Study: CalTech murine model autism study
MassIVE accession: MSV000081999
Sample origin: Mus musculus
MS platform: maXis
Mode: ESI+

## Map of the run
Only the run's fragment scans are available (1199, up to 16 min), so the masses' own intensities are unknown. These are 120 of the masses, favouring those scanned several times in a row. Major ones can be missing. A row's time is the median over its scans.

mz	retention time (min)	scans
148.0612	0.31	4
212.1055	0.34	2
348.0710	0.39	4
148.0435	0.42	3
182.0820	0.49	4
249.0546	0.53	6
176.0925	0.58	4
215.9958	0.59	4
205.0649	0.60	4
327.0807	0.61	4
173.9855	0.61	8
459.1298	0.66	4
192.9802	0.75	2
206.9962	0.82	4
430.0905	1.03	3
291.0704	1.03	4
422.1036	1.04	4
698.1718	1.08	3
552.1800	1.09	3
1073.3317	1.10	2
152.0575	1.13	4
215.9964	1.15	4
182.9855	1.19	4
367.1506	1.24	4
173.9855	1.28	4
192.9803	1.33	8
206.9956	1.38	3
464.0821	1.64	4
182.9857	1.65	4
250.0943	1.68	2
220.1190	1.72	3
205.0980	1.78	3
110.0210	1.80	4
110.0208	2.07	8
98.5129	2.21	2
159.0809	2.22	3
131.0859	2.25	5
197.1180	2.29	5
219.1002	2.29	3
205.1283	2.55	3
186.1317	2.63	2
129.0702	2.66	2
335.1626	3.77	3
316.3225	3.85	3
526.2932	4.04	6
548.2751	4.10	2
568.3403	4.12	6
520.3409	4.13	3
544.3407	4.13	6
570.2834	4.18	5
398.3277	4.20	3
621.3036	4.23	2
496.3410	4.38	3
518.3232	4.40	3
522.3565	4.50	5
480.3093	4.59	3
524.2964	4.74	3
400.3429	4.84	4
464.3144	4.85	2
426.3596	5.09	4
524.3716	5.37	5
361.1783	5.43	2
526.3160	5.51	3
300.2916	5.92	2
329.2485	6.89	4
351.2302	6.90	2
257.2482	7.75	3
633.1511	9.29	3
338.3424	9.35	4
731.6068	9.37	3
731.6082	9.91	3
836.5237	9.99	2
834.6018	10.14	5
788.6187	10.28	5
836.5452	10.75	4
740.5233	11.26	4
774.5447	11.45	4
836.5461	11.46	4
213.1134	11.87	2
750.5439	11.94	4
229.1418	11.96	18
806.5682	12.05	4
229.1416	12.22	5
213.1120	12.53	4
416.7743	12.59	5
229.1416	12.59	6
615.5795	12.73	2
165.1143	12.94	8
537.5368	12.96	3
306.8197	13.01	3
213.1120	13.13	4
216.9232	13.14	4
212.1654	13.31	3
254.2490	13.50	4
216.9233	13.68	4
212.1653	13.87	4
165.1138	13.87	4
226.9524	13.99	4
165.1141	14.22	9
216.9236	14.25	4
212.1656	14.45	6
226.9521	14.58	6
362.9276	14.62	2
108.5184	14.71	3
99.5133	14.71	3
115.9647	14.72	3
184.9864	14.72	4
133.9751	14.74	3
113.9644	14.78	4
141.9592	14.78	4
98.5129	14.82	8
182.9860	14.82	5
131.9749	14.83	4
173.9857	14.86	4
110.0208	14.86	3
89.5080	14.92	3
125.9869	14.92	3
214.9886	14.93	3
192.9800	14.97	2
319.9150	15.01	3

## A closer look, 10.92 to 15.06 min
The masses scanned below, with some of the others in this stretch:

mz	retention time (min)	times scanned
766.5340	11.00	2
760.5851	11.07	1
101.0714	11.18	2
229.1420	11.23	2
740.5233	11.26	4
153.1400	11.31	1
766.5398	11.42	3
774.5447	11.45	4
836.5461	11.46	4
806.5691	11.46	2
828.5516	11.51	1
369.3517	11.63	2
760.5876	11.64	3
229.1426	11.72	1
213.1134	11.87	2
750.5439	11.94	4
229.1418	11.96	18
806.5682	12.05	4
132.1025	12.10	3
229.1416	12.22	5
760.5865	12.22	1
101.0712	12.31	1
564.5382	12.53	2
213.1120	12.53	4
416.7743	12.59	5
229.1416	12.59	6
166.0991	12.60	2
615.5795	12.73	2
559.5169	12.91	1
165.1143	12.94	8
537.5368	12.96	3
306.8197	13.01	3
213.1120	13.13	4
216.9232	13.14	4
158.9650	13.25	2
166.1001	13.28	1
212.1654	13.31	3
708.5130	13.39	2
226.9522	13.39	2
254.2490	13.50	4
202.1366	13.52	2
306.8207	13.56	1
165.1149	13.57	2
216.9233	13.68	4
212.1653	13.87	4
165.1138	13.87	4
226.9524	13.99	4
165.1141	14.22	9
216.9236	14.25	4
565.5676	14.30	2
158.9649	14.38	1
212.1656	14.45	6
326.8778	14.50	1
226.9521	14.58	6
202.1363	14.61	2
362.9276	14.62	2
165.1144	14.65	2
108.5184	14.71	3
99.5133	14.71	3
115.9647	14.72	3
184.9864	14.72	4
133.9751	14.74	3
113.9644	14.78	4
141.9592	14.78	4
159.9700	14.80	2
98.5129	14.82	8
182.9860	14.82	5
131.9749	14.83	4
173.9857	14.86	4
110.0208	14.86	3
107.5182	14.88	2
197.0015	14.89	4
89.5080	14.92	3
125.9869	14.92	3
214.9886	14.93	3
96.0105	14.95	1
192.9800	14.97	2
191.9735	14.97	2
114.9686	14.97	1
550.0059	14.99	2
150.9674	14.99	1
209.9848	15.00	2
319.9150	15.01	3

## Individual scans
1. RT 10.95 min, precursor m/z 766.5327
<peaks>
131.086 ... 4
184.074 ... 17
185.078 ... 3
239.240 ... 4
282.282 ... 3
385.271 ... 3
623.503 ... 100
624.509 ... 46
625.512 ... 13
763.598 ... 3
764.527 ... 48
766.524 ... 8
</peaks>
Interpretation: Best ion formula, uncertain: C43H77NO8P+. Likely class: Glycerophospholipids. This scan alone may not settle the call.
Peaks:
131.086 C10H11+

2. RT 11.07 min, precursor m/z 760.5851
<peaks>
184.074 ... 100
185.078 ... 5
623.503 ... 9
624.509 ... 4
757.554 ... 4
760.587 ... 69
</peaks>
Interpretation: [M+H]+ of PC 34:1, C42H82NO8P (rule-based lipid annotation).

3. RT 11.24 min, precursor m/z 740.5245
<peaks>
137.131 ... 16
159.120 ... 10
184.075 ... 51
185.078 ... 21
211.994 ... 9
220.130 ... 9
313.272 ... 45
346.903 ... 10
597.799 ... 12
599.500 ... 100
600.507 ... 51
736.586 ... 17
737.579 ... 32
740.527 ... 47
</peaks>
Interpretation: Composition C41H75NO8P+; not identified further. Likely class: Glycerophospholipids.
Peaks:
740.527 precursor
600.507 C35H71NO4P+
599.500 C39H67O4+
313.272 C19H37O3+
211.994 C4H7NO7P+
184.075 C12H10NO+
137.131 C10H17+

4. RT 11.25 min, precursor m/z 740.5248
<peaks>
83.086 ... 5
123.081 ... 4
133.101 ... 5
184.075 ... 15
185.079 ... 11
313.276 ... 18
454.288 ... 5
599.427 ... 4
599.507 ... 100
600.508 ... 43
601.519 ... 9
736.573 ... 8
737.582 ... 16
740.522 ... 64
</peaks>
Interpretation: Composition C41H75NO8P+; not identified further. Likely class: Glycerophospholipids.
Peaks:
740.522 precursor
601.519 C39H69O4+
599.507 C39H67O4+
454.288 C21H45NO7P+
185.079 C9H13O4+
184.075 C12H10NO+
133.101 C10H13+
123.081 C8H11O+
83.086 C6H11+

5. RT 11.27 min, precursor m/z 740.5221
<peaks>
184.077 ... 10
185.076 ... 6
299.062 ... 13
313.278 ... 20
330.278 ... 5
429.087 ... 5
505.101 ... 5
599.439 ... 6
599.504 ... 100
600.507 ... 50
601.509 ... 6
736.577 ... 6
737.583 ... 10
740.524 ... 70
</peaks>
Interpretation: Composition C41H75NO8P+; not identified further. Likely class: Glycerophospholipids.
Peaks:
740.524 precursor
600.507 C35H71NO4P+
599.504 C39H67O4+
599.439 C34H64O6P+
330.278 C22H36NO+

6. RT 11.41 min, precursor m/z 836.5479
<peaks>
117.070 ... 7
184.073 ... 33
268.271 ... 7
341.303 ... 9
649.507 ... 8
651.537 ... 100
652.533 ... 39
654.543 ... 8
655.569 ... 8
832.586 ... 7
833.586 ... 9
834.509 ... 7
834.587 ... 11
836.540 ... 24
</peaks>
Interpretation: [M+H]+ of PS 40:6, C46H78NO10P (rule-based lipid annotation). Only the total of carbons and double bonds is known.
Peaks:
836.540 precursor
655.569 C43H75O4+
341.303 C21H41O3+
117.070 C9H9+

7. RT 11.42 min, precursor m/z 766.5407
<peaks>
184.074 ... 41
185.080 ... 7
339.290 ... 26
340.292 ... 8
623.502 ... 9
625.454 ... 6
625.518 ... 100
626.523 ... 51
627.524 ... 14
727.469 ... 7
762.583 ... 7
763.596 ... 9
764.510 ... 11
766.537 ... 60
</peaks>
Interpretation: Composition C43H77NO8P+; not identified further. Likely class: Glycerophospholipids.
Peaks:
766.537 precursor
626.523 C37H73NO4P+
625.518 C41H69O4+
339.290 C21H39O3+

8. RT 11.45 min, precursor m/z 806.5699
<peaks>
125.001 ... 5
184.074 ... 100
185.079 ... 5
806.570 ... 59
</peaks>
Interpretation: [M+H]+ of PC 38:6, C46H80NO8P (rule-based lipid annotation).
Peaks:
806.570 precursor
125.001 C2H6O4P+

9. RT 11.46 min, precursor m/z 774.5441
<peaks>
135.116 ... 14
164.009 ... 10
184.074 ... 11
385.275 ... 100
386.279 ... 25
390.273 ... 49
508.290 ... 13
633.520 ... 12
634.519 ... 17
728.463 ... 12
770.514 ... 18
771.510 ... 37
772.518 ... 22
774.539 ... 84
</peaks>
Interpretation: Composition C45H77NO7P+; not identified further. Likely class: Glycerophospholipids.
Peaks:
774.539 precursor
390.273 C20H41NO4P+
385.275 C25H37O3+
164.009 C4H7NO4P+
135.116 C10H15+

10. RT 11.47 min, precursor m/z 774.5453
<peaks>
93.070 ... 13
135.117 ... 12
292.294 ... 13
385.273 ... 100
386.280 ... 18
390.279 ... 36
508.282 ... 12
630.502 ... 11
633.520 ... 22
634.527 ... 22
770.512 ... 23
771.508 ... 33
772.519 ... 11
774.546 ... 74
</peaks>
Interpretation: Composition C45H77NO7P+; not identified further. Likely class: Glycerophospholipids.
Peaks:
774.546 precursor
630.502 C39H69NO3P+
508.282 C27H43NO6P+
386.280 C21H41NO3P+
135.117 C10H15+
93.070 C7H9+

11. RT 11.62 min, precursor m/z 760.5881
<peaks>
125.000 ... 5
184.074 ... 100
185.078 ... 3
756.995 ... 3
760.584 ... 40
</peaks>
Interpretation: phosphatidylcholine; PC 34:1; C42H82NO8P; [M+H]+.
Peaks:
760.584 precursor
125.000 C2H6O4P+

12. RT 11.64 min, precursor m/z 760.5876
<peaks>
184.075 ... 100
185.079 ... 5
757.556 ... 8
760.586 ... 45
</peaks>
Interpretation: phosphatidylcholine; PC 34:1; C42H82NO8P; [M+H]+.
Peaks:
760.586 precursor
184.075 C12H10NO+

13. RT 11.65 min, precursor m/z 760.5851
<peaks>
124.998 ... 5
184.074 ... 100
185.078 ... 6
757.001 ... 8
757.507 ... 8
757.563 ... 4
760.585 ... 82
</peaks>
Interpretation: [M+H]+ of PC 34:1, C42H82NO8P (rule-based lipid annotation).
Peaks:
760.585 precursor
124.998 C2H6O4P+

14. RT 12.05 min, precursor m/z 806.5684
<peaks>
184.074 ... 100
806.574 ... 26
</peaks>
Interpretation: PC 38:6, C46H80NO8P, [M+H]+; phosphatidylcholine by its class-specific fragments.

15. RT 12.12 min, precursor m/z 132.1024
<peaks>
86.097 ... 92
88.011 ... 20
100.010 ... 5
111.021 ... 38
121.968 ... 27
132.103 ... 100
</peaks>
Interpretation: C6H14NO2+; most likely C6H13NO2 as [M+H]+. No structure assigned. Likely class: Carboxylic acids and derivatives.
Possible structures for C6H13NO2 [M+H]+ (probability):
Isoleucine, CCC(C)C(N)C(=O)O: 22%
Leucine, CC(C)CC(N)C(=O)O: 5%
none of these: 73%
Peaks:
132.103 precursor
86.097 C5H12N+

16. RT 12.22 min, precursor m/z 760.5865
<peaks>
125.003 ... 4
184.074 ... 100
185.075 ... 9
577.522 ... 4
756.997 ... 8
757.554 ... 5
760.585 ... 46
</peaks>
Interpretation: [M+H]+ of PC 34:1, C42H82NO8P (rule-based lipid annotation). Sum composition; the individual chains are not resolved.

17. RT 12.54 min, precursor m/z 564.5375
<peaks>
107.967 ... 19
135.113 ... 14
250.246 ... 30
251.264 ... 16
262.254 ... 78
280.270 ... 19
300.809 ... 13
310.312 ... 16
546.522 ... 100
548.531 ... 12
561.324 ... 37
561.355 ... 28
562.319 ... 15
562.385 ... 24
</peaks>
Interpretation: Best ion formula, uncertain: C36H70NO3+. Some main peaks are unassigned, so the spectrum may be mixed.

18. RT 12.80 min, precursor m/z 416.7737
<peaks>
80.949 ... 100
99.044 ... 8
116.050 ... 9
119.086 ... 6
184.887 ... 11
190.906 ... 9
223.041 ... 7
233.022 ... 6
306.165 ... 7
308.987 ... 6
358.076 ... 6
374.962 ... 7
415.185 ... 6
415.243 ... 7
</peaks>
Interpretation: Small ions: 119.086 C9H11+, 116.050 C8H6N+.

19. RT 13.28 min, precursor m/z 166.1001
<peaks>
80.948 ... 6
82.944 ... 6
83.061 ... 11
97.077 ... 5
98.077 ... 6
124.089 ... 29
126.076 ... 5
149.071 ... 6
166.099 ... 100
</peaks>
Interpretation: Precursor loses C2H2O to 124.089.

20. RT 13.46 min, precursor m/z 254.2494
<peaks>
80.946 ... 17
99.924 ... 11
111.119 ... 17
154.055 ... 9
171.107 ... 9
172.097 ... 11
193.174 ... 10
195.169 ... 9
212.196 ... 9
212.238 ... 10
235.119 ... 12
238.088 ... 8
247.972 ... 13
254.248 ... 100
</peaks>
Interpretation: Best ion formula, uncertain: C16H32NO+. This scan alone may not settle the call.

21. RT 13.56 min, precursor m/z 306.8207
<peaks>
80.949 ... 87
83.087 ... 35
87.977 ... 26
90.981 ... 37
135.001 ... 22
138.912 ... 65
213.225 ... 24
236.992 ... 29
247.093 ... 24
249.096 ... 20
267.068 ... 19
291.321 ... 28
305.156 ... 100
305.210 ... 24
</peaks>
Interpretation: Likely inorganic or metal-containing ion. This scan alone may not settle the call.

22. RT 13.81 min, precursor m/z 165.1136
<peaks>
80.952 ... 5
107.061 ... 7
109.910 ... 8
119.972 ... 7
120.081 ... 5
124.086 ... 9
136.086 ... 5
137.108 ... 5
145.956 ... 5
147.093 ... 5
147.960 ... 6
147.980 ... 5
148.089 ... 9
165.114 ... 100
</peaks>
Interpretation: Best ion formula, uncertain: C8H13N4+.

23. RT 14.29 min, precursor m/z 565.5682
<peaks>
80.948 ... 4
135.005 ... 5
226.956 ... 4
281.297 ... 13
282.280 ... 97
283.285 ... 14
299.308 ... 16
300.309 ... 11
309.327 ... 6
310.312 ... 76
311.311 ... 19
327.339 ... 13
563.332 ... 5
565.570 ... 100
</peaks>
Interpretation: C36H73N2O2+; most likely C36H72N2O2 as [M+H]+. No structure assigned. Likely class: Fatty Acyls.
Possible structures for C36H72N2O2 [M+H]+ (probability):
N-[2-(hexadecanoylamino)ethyl]octadecanamide, CCCCCCCCCCCCCCCCCC(=O)NCCNC(=O)CCCCCCCCCCCCCCC: 50%
none of these: 50%
Peaks:
565.570 precursor
327.339 C20H43N2O+
310.312 C20H40NO+
309.327 C20H41N2+
282.280 C18H36NO+
281.297 C18H37N2+

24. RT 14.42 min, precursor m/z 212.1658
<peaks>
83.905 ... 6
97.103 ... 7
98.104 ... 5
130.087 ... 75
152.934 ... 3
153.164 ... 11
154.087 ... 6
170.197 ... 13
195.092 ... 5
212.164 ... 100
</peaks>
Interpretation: Composition C12H22NO2+; not identified further.
Possible structures for C12H21NO2 [M+H]+ (probability):
1-cyclohexylpiperidine-2-carboxylic acid, O=C(O)C1CCCCN1C1CCCCC1: 18%
1-(cyclohexylamino)cyclopentane-1-carboxylic acid, O=C(O)C1(NC2CCCCC2)CCCC1: 18%
cyclohexyl piperidine-2-carboxylate, O=C(OC1CCCCC1)C1CCCCN1: 5%
none of these: 59%
Peaks:
212.164 precursor
154.087 C8H12NO2+
153.164 C11H21+
130.087 C6H12NO2+

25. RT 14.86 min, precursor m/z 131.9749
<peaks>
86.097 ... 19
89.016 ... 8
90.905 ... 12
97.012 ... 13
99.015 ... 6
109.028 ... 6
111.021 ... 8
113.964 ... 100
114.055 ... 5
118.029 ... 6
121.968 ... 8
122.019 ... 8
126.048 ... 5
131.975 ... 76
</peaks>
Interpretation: Likely inorganic or metal-containing ion.

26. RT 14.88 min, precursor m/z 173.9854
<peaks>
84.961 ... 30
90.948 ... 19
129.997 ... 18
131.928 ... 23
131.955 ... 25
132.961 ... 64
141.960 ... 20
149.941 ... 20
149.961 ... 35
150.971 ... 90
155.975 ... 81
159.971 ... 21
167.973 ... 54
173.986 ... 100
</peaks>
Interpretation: Likely inorganic or metal-containing ion.

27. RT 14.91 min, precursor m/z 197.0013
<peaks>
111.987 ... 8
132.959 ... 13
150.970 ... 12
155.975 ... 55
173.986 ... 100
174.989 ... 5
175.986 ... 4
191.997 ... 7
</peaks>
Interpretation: Likely inorganic or metal-containing ion.

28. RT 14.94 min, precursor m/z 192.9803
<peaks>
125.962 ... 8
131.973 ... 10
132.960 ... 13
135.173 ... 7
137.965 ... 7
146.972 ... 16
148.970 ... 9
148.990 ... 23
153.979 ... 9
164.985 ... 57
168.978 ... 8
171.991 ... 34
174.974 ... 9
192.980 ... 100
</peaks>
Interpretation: Best ion formula, uncertain: C5H5O6S+.

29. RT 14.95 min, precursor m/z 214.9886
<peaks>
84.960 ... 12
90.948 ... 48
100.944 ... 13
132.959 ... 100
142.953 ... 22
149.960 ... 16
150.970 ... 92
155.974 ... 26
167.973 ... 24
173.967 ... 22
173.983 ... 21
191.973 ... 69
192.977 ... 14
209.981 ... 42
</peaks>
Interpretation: Likely inorganic or metal-containing ion.

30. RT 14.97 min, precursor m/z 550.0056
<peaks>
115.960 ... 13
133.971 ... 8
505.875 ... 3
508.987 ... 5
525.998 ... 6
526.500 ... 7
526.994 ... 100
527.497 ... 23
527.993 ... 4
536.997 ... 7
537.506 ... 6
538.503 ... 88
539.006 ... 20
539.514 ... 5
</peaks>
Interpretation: Likely inorganic or metal-containing ion. This scan alone may not settle the call.

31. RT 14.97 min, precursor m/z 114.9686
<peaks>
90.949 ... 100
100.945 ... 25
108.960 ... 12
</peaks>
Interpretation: Likely inorganic or metal-containing ion.

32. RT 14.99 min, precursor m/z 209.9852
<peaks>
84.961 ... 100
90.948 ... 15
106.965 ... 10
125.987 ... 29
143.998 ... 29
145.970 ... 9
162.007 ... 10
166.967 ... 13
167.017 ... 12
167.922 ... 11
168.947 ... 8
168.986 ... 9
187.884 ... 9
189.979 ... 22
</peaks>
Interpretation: Precursor loses HF to 189.979.

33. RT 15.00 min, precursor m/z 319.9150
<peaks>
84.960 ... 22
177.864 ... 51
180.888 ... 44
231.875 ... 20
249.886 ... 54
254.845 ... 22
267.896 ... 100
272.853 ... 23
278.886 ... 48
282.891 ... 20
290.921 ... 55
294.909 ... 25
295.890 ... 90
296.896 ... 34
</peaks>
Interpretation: Best ion formula, uncertain: C6H5NNaO7P2S+. This scan alone may not settle the call. Some main peaks are unassigned, so the spectrum may be mixed.

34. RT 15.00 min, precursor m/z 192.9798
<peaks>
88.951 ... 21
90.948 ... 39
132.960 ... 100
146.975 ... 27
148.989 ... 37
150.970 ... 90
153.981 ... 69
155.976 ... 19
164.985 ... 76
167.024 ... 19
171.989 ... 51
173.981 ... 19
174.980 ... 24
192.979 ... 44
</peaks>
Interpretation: Likely inorganic or metal-containing ion. This scan alone may not settle the call.

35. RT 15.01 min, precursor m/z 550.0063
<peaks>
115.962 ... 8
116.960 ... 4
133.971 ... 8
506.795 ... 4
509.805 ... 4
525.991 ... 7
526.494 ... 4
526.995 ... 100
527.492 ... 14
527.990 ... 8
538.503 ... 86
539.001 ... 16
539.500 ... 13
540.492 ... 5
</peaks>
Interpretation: Likely inorganic or metal-containing ion. This scan alone may not settle the call.

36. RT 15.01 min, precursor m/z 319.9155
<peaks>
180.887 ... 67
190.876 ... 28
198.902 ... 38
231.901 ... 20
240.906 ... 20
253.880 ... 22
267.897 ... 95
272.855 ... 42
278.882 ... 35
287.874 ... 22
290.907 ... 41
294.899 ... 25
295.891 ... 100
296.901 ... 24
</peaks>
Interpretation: Best ion formula, uncertain: C6H5NNaO7P2S+. This scan alone may not settle the call. Some main peaks are unassigned, so the spectrum may be mixed.

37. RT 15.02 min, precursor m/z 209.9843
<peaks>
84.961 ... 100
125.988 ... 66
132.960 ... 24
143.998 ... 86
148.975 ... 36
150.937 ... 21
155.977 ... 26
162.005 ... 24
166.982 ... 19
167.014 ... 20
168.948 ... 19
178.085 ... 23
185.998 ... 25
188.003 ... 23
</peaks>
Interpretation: No annotation.

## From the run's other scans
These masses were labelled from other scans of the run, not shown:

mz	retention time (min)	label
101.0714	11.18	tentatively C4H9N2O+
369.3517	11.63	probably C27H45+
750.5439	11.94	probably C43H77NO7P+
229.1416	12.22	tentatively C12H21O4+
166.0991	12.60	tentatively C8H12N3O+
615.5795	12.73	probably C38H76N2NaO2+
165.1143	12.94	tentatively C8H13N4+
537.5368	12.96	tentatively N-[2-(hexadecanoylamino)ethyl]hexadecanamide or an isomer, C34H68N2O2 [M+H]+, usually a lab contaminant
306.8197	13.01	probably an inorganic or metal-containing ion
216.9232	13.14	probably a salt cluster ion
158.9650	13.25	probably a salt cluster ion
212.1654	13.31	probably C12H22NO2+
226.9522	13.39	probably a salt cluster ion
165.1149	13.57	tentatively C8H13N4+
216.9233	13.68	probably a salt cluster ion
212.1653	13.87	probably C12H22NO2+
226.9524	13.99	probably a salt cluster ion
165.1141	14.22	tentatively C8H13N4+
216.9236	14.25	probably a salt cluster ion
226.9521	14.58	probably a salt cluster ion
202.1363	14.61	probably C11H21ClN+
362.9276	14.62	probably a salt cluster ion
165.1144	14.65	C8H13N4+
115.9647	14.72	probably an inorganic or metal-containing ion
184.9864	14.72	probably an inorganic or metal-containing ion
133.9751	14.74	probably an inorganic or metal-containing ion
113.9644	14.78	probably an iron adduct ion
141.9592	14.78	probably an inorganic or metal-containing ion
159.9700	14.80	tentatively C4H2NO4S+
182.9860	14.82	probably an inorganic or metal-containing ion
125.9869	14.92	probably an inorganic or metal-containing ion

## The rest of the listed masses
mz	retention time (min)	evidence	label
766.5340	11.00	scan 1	tentatively C43H77NO8P+
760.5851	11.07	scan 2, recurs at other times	PC 34:1, C42H82NO8P [M+H]+ (perhaps background, or a peak's tail)
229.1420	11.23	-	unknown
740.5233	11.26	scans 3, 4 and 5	C41H75NO8P+
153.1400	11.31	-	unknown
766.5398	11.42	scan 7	C43H77NO8P+
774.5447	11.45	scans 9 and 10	C45H77NO7P+
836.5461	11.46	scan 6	PS 40:6, C46H78NO10P [M+H]+
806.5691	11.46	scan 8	PC 38:6, C46H80NO8P [M+H]+
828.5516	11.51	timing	probably [M+Na]+ of the molecule that gives 806.5691 (PC 38:6)
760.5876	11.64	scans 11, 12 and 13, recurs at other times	PC 34:1, C42H82NO8P [M+H]+ (perhaps background, or a peak's tail)
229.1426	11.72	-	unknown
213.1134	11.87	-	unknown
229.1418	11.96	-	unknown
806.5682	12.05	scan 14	PC 38:6, C46H80NO8P [M+H]+
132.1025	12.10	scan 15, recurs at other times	probably C6H13NO2 [M+H]+ (perhaps background, or a peak's tail)
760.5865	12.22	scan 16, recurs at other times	PC 34:1, C42H82NO8P [M+H]+ (perhaps background, or a peak's tail)
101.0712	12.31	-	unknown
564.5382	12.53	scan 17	tentatively C36H70NO3+ (the spectrum may be mixed)
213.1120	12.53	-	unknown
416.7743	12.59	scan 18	unknown
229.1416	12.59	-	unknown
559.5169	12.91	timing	probably [M+Na]+ of the molecule that gives 537.5368 (tentatively N-[2-(hexadecanoylamino)ethyl]hexadecanamide or an isomer), usually a lab contaminant
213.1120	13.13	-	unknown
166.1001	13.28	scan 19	unknown
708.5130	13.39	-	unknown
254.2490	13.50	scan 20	tentatively C16H32NO+
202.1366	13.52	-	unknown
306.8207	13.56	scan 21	probably an inorganic or metal-containing ion
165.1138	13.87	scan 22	tentatively C8H13N4+
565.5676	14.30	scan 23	probably C36H72N2O2 [M+H]+
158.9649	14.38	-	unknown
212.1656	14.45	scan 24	C12H22NO2+
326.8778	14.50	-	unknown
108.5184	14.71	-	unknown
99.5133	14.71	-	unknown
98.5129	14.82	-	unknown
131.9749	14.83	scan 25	probably an inorganic or metal-containing ion
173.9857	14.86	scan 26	probably an inorganic or metal-containing ion
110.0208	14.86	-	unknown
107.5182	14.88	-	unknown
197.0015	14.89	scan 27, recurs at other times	probably an inorganic or metal-containing ion (perhaps background, or a peak's tail)
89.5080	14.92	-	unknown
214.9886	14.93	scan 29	probably an inorganic or metal-containing ion
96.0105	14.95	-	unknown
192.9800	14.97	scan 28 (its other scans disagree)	tentatively C5H5O6S+
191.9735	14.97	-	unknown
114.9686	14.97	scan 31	probably an inorganic or metal-containing ion
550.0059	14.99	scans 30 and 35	probably an inorganic or metal-containing ion
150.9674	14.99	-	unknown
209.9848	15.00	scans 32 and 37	unknown
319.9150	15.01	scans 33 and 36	tentatively C6H5NNaO7P2S+ (the spectrum may be mixed)

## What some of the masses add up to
- At 11.46 min, 2 masses probably come from one molecule, PC 38:6 (C46H80NO8P): 806.5691 [M+H]+ and 828.5516 [M+Na]+.
- At 12.96 min, 2 masses probably come from one molecule, tentatively N-[2-(hexadecanoylamino)ethyl]hexadecanamide or an isomer (C34H68N2O2), usually a lab contaminant: 537.5368 [M+H]+ and 559.5169 [M+Na]+.